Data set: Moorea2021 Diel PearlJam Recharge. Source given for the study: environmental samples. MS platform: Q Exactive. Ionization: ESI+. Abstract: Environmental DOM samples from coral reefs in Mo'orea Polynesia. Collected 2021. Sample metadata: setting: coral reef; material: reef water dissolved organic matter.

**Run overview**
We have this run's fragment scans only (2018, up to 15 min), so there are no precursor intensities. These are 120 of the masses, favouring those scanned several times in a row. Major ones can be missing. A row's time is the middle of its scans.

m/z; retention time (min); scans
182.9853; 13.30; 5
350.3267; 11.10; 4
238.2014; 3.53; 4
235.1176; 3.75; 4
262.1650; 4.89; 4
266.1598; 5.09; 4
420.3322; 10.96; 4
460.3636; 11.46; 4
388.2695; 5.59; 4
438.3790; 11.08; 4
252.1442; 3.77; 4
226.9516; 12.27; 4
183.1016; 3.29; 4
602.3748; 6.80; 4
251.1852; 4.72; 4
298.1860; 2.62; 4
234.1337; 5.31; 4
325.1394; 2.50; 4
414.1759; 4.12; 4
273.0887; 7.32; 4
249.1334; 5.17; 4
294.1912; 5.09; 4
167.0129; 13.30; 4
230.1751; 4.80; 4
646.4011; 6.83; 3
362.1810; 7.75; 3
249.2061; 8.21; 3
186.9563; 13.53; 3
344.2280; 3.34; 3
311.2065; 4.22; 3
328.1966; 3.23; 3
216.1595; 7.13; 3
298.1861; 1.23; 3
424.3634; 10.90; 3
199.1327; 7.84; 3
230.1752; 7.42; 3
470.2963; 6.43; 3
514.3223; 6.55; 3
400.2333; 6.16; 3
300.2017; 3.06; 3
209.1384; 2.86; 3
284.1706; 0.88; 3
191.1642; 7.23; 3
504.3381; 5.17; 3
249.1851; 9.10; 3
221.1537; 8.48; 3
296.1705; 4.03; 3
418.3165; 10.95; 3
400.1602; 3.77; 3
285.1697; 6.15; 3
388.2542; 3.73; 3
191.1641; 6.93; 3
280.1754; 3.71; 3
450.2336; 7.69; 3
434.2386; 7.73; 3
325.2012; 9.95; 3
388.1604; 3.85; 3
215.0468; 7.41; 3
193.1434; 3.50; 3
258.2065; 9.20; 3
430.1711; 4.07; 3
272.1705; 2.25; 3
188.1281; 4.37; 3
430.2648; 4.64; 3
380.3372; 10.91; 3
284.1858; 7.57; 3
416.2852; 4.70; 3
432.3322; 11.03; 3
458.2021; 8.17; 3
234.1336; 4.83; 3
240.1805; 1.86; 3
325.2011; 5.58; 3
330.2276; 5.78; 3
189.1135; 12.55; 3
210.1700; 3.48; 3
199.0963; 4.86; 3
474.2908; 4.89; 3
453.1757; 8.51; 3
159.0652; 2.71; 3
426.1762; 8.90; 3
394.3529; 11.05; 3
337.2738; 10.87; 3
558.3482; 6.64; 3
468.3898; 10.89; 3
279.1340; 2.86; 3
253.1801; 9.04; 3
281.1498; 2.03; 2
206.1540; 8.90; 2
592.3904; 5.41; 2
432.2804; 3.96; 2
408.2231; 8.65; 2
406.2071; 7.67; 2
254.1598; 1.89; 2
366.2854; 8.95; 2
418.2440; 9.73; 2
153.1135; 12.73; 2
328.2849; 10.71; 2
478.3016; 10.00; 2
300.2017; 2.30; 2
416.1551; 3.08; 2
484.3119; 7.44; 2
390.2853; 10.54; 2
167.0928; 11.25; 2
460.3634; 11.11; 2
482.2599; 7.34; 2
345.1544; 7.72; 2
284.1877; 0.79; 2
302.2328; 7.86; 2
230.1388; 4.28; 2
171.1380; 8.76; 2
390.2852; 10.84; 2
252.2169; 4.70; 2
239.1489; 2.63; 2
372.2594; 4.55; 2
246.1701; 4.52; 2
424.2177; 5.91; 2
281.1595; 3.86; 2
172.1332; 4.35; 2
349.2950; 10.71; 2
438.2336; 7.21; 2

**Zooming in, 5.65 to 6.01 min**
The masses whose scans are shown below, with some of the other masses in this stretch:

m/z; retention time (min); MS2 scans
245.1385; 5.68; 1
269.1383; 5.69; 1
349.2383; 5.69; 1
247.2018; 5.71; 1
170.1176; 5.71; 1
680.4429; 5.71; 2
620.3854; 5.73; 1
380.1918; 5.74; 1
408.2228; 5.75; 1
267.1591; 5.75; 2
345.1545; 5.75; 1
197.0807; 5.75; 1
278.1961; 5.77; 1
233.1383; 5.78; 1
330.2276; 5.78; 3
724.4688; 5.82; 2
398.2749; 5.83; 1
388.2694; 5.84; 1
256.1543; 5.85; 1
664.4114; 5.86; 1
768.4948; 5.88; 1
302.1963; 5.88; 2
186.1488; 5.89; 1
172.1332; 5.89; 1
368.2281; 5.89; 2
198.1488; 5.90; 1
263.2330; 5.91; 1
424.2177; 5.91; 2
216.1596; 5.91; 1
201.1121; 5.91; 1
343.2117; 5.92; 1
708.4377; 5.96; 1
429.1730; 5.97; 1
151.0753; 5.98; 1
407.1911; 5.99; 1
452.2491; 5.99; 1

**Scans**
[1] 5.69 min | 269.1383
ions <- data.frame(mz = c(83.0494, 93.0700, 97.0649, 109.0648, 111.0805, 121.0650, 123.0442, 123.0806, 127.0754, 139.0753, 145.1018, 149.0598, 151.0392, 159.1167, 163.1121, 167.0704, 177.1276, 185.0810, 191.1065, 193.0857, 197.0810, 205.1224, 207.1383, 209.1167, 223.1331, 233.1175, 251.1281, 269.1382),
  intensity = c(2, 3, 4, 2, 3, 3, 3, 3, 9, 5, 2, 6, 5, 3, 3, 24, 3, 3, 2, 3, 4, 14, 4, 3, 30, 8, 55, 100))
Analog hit: a known compound | CC(C(=O)O)=C1CCC2(C)CCC(O)C(C)C2C1=O | [M+H]+ | delta +1.9793 | +O -CH2. Formula C14H20O5, [M+H]+. The link is tentative.

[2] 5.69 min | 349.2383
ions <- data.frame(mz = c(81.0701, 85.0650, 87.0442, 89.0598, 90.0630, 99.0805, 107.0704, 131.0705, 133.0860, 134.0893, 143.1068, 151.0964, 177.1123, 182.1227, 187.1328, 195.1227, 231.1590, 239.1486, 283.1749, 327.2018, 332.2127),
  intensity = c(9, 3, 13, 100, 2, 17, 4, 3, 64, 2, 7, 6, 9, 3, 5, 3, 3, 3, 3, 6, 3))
Best ion formula, uncertain: C21H33O4+. (p = 0.71)

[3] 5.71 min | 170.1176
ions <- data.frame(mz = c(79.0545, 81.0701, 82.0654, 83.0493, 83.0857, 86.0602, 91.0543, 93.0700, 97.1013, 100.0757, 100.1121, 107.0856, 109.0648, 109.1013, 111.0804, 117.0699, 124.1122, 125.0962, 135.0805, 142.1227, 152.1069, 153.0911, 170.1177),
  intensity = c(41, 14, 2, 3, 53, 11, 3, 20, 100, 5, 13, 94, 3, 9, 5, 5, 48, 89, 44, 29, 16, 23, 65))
The ion is C9H16NO2+. Possibly formed in the source. (p = 1.00)

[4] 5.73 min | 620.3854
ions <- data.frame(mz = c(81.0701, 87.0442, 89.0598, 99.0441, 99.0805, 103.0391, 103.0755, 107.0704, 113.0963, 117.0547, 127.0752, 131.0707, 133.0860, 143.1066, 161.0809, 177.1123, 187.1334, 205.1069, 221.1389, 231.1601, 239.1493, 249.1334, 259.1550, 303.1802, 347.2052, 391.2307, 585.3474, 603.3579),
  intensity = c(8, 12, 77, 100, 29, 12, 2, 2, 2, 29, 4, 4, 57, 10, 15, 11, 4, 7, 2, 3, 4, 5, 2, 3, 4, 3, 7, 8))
Likely formula C27H54O14 ([M+NH4]+, ion C27H58NO14+). (p = 0.99)

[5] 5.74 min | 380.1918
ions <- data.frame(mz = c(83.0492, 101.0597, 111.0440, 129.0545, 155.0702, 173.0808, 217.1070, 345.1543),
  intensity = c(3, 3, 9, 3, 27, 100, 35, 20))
Likely O=C(O)CCCCC(=O)OCCOCCOC(=O)CCCCC(=O)O (C16H26O9, [M+NH4]+). (p = 0.79). Class: Carboxylic acids and derivatives.
Chance of each structure for C16H26O9 [M+NH4]+: O=C(O)CCCCC(=O)OCCOCCOC(=O)CCCCC(=O)O, p=79%; not listed, p=21%

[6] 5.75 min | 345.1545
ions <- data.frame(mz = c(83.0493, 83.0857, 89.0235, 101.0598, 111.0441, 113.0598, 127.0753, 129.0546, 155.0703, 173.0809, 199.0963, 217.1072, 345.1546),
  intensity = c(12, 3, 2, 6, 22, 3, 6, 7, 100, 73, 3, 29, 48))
Elutes with scan 5, and together they fit one molecule, C16H26O9, as [M+NH4]+ there and [M+H-H2O]+ here. That would make the ion C16H25O8+.

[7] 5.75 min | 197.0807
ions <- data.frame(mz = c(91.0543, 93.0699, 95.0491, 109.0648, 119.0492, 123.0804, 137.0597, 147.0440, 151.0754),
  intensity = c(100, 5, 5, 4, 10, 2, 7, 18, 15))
Likely formula C10H12O4 ([M+H]+, ion C10H13O4+). (p = 0.81)

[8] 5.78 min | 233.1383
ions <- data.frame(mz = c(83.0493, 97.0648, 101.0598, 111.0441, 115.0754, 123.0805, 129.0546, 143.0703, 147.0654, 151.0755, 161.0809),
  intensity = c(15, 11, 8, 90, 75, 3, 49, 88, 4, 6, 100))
Likely formula C11H20O5 ([M+H]+, ion C11H21O5+). (p = 1.00).
Chance of each structure for C11H20O5 [M+H]+: 6-O-(4-hydroxybutyl) 1-O-methyl hexanedioate, COC(=O)CCCCC(=O)OCCCCO, p=26%; 7-(4-hydroxybutoxy)-7-oxoheptanoic acid, O=C(O)CCCCCC(=O)OCCCCO, p=16%; neopentyl glycol adipate, CC(C)(CO)COC(=O)CCCCC(=O)O, p=3%; not listed, p=55%

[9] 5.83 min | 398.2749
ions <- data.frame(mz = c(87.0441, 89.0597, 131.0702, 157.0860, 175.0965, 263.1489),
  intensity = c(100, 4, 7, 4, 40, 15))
Likely formula C18H36O8 ([M+NH4]+, ion C18H40NO8+). (p = 0.99)

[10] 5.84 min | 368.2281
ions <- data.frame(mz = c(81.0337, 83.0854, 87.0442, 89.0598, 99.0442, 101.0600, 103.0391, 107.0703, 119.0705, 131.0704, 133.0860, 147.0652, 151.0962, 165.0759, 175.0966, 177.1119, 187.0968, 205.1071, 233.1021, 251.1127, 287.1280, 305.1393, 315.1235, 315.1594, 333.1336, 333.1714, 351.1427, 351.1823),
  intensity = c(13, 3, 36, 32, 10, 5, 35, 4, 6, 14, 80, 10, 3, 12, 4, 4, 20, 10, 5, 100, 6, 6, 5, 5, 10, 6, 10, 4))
Likely formula C16H30O8 ([M+NH4]+, ion C16H34NO8+). (p = 0.98)

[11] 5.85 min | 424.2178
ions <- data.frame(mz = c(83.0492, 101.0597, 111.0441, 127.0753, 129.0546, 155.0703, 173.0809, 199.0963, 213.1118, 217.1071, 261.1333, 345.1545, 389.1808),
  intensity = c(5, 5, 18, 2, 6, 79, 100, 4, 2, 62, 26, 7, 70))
Likely formula C18H30O10 ([M+NH4]+, ion C18H34NO10+). (p = 1.00).
Chance of each structure for C18H30O10 [M+NH4]+: O=C(O)CCCCC(=O)OCCOCCOCCOC(=O)CCCCC(=O)O, p=30%; O=C(CCCCC(=O)OCCOC(=O)CCCCC(=O)OCCO)OCCO, p=5%; O=C(O)CCCCC(=O)OCCOCCOC(=O)CCCCC(=O)OCCO (in silico), p=3%; not listed, p=62%

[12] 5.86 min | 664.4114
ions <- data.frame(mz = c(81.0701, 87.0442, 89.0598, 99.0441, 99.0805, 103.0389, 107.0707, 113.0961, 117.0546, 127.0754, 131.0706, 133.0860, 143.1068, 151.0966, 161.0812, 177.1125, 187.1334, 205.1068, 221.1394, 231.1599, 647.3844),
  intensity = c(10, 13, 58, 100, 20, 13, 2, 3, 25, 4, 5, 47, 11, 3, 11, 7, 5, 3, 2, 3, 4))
Likely formula C29H58O15 ([M+NH4]+, ion C29H62NO15+). (p = 0.96)

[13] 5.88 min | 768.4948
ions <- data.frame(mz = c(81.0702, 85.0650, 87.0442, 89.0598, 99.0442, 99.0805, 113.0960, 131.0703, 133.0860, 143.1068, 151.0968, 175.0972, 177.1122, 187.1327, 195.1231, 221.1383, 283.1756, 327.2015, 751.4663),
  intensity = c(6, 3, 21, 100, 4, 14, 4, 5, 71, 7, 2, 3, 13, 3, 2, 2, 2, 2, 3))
Likely formula C34H70O17 ([M+NH4]+, ion C34H74NO17+). (p = 0.92).
Chance of each structure for C34H70O17 [M+NH4]+: CCC(CO)(COCCOCCOCCOCCOCCOCCOCCO)COCCOCCOCCOCCOCCOCCOCCO (in silico), p=7%; CCC(COCCOCCOCCOCCO)(COCCOCCOCCOCCOCCO)COCCOCCOCCOCCOCCO (in silico), p=4%; not listed, p=89%

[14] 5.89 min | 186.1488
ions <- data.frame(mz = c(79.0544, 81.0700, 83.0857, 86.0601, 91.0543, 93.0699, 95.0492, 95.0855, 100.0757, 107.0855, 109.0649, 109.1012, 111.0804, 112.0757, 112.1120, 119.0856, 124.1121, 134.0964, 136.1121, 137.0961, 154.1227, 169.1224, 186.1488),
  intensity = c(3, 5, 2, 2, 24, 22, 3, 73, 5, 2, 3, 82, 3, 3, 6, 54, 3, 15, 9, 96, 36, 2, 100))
The ion is C10H20NO2+. (p = 1.00)

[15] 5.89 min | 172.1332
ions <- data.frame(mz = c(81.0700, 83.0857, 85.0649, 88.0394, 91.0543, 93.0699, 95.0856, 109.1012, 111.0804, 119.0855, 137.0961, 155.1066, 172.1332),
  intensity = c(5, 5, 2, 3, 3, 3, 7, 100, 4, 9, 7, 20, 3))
Likely formula C9H14O2 ([M+NH4]+, ion C9H18NO2+). (p = 0.83)

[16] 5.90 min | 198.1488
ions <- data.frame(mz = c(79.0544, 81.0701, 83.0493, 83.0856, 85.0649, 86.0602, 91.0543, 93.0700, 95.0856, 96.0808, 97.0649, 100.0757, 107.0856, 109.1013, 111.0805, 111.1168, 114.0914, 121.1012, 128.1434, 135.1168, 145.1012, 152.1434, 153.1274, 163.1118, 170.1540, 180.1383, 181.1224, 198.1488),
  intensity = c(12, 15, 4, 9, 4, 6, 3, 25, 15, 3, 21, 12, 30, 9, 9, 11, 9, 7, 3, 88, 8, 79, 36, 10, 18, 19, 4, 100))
The ion is C11H20NO2+. (p = 1.00)

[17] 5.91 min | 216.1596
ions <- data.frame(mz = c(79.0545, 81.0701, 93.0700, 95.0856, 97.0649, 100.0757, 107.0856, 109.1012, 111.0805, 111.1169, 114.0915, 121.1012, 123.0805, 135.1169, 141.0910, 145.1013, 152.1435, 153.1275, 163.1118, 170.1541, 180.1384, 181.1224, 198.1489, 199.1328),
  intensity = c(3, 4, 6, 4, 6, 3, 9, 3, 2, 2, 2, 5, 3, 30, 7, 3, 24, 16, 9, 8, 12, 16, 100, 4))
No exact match. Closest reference: a known compound, CCCC(C)CC(CN)CC(=O)O ([M+H]+ 188.1645), shifted by +27.9949 (+CO). Ion C11H22NO3+, neutral C11H21NO3. The scaffold is a hypothesis.

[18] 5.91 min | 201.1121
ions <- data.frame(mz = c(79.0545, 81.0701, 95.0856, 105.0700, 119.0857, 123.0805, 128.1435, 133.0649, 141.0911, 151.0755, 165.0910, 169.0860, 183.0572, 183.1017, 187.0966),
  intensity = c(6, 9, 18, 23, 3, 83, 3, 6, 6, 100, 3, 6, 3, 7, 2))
The ion is C10H17O4+. (p = 1.00)

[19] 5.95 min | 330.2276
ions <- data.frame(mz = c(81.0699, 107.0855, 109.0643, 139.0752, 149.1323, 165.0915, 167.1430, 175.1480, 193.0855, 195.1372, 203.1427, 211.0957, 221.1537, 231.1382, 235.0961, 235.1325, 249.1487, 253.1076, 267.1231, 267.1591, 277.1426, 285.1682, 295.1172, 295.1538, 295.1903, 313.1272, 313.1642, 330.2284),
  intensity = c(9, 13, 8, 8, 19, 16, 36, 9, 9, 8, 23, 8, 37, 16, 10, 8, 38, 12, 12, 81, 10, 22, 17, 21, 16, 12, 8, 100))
Likely formula C17H28O5 ([M+NH4]+, ion C17H32NO5+). (p = 0.90)

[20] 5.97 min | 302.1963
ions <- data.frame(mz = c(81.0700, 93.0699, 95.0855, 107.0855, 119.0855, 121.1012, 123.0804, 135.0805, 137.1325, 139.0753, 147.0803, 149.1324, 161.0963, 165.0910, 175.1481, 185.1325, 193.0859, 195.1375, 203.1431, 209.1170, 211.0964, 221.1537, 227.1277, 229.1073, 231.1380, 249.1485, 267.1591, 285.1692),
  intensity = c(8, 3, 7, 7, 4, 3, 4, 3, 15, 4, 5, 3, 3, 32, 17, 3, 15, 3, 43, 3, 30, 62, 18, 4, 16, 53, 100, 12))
The ion is C15H28NO5+. (p = 1.00)

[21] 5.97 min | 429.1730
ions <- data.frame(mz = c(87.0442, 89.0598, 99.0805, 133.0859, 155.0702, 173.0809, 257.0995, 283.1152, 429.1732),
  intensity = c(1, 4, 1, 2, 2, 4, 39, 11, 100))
Elutes with scan 11, and together they fit one molecule, C18H30O10, as [M+NH4]+ there and [M+Na]+ here. [M+Na]+ of C18H30O10; a weak lead is O=C(O)CCCCC(=O)OCCOCCOCCOC(=O)CCCCC(=O)O or something close to it. (p = 0.51). Class: Carboxylic acids and derivatives.
Chance of each structure for C18H30O10 [M+Na]+: O=C(O)CCCCC(=O)OCCOCCOCCOC(=O)CCCCC(=O)O, p=38%; not listed, p=62%

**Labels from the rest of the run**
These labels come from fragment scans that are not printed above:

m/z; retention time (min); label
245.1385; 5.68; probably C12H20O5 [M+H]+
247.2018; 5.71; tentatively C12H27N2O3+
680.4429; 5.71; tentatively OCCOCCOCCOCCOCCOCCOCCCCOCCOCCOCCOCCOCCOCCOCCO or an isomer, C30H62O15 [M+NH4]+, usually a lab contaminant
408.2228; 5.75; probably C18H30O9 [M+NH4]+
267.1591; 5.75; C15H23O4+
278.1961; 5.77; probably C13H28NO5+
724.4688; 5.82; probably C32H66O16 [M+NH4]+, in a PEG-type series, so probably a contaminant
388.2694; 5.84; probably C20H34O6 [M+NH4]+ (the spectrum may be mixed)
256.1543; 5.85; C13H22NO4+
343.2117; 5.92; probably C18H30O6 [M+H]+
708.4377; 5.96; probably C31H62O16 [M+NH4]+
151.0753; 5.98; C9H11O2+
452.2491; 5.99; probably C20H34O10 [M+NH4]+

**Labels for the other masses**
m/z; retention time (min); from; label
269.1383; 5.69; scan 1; probably C14H20O5 [M+H]+
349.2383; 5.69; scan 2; tentatively C21H33O4+
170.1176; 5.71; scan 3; C9H16NO2+
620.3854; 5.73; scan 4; probably C27H54O14 [M+NH4]+
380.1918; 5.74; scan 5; likely O=C(O)CCCCC(=O)OCCOCCOC(=O)CCCCC(=O)O, C16H26O9 [M+NH4]+, usually a lab contaminant
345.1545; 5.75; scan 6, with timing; probably [M+H-H2O]+ of the molecule that gives 380.1918 (likely O=C(O)CCCCC(=O)OCCOCCOC(=O)CCCCC(=O)O), usually a lab contaminant
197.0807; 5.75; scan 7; probably C10H12O4 [M+H]+
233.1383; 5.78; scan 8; probably C11H20O5 [M+H]+
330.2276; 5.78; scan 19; probably C17H28O5 [M+NH4]+
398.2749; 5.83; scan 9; probably C18H36O8 [M+NH4]+
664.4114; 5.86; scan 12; probably C29H58O15 [M+NH4]+
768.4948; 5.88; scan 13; probably C34H70O17 [M+NH4]+, in a PEG-type series, so probably a contaminant
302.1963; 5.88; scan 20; C15H28NO5+
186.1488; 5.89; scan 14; C10H20NO2+
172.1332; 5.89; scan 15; probably C9H14O2 [M+NH4]+
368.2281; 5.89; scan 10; probably C16H30O8 [M+NH4]+
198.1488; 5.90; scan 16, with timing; probably [M+H-H2O]+ of the molecule that gives 216.1596 (C11H21NO3)
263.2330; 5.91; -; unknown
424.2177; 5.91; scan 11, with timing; probably [M+NH4]+ of the molecule that gives 429.1730 (tentatively O=C(O)CCCCC(=O)OCCOCCOCCOC(=O)CCCCC(=O)O or an isomer), usually a lab contaminant
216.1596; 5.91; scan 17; probably C11H21NO3 [M+H]+
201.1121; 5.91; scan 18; C10H17O4+
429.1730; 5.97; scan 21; tentatively O=C(O)CCCCC(=O)OCCOCCOCCOC(=O)CCCCC(=O)O or an isomer, C18H30O10 [M+Na]+, usually a lab contaminant
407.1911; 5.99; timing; probably [M+H]+ of the molecule that gives 429.1730 (tentatively O=C(O)CCCCC(=O)OCCOCCOCCOC(=O)CCCCC(=O)O or an isomer), usually a lab contaminant

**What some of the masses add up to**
- At 5.74 min, 2 masses probably come from one molecule, likely O=C(O)CCCCC(=O)OCCOCCOC(=O)CCCCC(=O)O (C16H26O9), usually a lab contaminant: 380.1918 [M+NH4]+ and 345.1545 [M+H-H2O]+.
- At 5.91 min, 2 masses probably come from one molecule, C11H21NO3: 216.1596 [M+H]+ and 198.1488 [M+H-H2O]+.
- At 5.97 min, 3 masses probably come from one molecule, tentatively O=C(O)CCCCC(=O)OCCOCCOCCOC(=O)CCCCC(=O)O or an isomer (C18H30O10), usually a lab contaminant: 429.1730 [M+Na]+, 407.1911 [M+H]+ and 424.2177 [M+NH4]+.